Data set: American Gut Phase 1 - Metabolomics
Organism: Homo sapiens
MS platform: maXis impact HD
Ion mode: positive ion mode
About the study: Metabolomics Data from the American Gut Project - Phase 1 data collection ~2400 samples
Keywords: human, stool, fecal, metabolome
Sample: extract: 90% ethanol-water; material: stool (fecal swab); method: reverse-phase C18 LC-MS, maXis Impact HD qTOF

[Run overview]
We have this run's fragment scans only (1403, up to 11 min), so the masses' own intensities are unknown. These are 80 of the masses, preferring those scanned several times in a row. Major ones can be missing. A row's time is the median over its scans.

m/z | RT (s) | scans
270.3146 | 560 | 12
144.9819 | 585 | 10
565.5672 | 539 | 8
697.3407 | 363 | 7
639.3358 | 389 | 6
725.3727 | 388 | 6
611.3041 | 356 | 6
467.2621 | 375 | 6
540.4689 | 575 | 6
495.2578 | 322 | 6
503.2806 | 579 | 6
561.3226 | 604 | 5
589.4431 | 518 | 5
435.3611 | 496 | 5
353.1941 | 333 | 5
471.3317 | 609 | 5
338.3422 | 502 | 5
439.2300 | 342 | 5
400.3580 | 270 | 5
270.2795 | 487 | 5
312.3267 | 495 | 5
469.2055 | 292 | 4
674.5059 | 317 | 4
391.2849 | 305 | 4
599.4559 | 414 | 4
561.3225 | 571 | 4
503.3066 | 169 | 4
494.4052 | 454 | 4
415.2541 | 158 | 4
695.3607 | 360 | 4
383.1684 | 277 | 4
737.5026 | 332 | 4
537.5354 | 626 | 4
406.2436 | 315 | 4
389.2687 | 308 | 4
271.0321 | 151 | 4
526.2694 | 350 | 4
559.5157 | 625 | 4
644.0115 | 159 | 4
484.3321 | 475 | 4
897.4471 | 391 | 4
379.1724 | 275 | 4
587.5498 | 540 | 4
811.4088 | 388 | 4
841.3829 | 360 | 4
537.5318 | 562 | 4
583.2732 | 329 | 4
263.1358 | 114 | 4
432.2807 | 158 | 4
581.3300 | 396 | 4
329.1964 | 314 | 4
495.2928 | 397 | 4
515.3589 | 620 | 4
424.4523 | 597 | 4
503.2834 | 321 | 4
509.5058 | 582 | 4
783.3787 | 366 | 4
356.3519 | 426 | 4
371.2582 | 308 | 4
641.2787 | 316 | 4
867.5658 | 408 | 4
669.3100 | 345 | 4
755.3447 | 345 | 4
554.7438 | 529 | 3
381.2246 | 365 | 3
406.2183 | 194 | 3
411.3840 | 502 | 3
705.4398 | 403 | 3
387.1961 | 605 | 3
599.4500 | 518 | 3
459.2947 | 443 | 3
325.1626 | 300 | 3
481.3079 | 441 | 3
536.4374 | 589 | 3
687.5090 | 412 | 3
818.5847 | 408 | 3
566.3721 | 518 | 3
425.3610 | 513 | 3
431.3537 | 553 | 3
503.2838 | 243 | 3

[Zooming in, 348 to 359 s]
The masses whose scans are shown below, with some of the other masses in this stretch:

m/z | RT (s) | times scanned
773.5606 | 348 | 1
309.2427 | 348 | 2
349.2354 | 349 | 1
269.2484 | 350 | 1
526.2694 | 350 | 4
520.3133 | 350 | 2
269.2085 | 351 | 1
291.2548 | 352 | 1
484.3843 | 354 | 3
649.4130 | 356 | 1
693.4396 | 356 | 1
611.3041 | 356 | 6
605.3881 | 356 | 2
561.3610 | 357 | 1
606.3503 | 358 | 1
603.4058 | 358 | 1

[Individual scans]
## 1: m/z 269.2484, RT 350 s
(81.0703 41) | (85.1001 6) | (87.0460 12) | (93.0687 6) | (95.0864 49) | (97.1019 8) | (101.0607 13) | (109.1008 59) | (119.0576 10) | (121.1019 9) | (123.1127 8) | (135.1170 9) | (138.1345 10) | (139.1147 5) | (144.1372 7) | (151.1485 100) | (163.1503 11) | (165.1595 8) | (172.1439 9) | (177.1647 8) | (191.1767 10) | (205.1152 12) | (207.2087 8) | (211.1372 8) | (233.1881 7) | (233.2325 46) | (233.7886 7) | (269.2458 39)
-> Best ion formula, uncertain: C17H33O2+.
Peak formulas, by exact mass:
- 269.2458 C17H33O2+ precursor
- 151.1485 C11H19+
- 135.1170 C10H15+
- 121.1019 C9H13+
- 109.1008 C8H13+
- 97.1019 C7H13+
- 93.0687 C7H9+
- 85.1001 C6H13+
- 81.0703 C6H9+

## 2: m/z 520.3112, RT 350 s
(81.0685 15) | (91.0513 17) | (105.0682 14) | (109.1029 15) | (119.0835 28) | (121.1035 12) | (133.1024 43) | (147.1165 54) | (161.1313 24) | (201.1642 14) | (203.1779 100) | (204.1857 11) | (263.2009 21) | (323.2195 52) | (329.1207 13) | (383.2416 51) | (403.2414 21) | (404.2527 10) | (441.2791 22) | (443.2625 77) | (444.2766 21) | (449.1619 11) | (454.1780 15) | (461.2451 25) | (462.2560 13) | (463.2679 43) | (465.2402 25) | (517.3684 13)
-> The ion is C25H46NO10+. A better scan would help confirm this.
Peak formulas, by exact mass:
- 443.2625 C23H39O8+ loss of C2H7NO2
- 404.2527 C24H36O5+•
- 383.2416 C21H35O6+
- 323.2195 C19H31O4+
- 263.2009 C17H27O2+
- 204.1857 C15H24+•
- 203.1779 C15H23+
- 201.1642 C15H21+
- 161.1313 C12H17+
- 147.1165 C11H15+

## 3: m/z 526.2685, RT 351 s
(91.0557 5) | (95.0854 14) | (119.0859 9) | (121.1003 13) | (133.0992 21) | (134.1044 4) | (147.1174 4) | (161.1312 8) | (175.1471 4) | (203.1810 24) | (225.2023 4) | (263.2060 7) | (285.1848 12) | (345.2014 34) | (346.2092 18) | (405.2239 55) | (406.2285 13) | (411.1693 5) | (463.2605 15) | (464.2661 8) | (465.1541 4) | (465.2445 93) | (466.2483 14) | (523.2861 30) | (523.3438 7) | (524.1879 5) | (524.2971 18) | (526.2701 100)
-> Fragments with one fitting formula: 121.1003 C9H13+, 119.0859 C9H11+, 95.0854 C7H11+. No formula scored well. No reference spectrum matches.

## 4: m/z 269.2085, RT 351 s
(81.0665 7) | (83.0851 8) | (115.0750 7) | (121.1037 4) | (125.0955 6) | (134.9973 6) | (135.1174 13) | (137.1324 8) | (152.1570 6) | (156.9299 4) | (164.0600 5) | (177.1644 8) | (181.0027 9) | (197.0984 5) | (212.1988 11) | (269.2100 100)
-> Best ion formula, uncertain: C14H30NaO3+.
Peak formulas, by exact mass:
- 269.2100 C14H30NaO3+ precursor
- 177.1644 C13H21+
- 137.1324 C10H17+
- 135.1174 C10H15+
- 125.0955 C8H13O+
- 115.0750 C6H11O2+
- 83.0851 C6H11+
Structure candidates for C14H30O3 [M+Na]+, most likely first:
- Hydroxycitronellal diethyl acetal, CCOC(CC(C)CCCC(C)(C)O)OCC: 0.38
- something else: 0.62

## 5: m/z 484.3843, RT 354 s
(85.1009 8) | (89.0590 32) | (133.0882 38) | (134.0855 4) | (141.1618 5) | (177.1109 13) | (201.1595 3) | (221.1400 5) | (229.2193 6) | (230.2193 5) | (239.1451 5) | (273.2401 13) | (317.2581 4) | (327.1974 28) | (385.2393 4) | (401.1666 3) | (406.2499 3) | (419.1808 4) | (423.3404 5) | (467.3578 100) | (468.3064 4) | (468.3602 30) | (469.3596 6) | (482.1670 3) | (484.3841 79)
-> Best ion formula, uncertain: C24H54NO8+. A better scan would help confirm this.
Peak formulas, by exact mass:
- 484.3841 C24H54NO8+ precursor
- 467.3578 C24H51O8+ loss of NH3
- 177.1109 C8H17O4+
- 89.0590 C4H9O2+
- 85.1009 C6H13+

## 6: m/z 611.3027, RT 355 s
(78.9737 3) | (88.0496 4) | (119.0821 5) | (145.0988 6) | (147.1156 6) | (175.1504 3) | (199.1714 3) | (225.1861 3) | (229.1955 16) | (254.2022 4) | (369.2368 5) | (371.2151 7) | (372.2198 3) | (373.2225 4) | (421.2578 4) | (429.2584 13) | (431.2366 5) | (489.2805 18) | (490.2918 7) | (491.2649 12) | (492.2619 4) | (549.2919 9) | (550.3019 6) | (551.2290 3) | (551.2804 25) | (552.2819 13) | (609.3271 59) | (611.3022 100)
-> Best ion formula, uncertain: C29H48NaO12+. A better scan would help confirm this.
Peak formulas, by exact mass:
- 611.3022 C29H48NaO12+ precursor
- 551.2804 C27H44NaO10+ loss of C2H4O2
- 549.2919 C26H45O12+ loss of C3H3Na
- 491.2649 C27H39O8+
- 489.2805 C26H42NaO7+
- 429.2584 C24H38NaO5+
- 373.2225 C19H33O7+
- 229.1955 C17H25+
- 147.1156 C11H15+

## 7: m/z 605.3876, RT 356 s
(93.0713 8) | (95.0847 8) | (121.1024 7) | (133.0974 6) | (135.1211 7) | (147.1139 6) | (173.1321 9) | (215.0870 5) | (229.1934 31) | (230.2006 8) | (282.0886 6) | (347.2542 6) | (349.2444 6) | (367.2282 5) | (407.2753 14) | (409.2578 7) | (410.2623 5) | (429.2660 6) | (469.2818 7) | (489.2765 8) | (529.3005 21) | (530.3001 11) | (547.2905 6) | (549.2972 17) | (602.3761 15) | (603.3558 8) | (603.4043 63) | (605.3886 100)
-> The ion is C29H58NaO11+. This ion alone may not settle the call.

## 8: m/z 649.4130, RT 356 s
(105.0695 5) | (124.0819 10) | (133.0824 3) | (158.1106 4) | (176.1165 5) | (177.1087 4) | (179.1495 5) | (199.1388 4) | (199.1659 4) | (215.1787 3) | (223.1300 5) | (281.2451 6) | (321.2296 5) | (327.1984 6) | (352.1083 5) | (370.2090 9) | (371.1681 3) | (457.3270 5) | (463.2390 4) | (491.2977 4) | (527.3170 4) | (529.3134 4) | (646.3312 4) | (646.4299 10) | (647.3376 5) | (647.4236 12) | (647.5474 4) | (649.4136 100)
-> The ion is C31H62NaO12+. This ion alone may not settle the call.

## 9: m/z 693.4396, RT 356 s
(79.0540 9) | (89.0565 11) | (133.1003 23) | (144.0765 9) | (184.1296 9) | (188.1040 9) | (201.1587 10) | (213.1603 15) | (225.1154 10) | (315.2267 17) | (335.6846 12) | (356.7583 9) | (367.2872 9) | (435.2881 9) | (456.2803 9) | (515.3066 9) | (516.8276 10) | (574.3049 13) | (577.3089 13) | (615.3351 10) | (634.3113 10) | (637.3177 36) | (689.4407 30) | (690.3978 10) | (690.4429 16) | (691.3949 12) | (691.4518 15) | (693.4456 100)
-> Fragments with one fitting formula: 133.1003 C10H13+, 79.0540 C6H7+. No formula scored well. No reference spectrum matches.

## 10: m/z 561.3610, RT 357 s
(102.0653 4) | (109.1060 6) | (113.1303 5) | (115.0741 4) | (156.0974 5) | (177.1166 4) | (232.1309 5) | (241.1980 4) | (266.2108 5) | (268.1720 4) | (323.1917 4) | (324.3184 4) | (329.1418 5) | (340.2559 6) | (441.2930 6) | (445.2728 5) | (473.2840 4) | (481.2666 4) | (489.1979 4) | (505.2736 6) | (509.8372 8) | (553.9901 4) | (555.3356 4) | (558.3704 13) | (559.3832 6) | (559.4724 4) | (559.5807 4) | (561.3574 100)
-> The ion is C27H54NaO10+. This ion alone may not settle the call.

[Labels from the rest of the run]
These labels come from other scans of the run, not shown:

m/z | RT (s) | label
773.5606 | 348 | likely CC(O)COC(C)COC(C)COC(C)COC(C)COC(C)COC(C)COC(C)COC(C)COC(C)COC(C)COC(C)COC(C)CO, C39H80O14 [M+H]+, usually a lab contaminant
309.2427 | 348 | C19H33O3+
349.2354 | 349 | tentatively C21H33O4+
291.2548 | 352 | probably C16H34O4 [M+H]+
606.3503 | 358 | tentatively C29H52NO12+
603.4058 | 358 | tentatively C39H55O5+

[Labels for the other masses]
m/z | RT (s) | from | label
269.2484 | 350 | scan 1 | tentatively C17H33O2+
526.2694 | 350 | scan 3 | not assigned
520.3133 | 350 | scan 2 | probably C25H46NO10+
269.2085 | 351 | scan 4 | tentatively C14H30NaO3+
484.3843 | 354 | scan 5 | tentatively C24H54NO8+
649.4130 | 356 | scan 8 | probably C31H62NaO12+
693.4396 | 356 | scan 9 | not assigned
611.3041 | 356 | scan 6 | tentatively C29H48NaO12+
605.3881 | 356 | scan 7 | probably C29H58NaO11+
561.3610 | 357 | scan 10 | probably C27H54NaO10+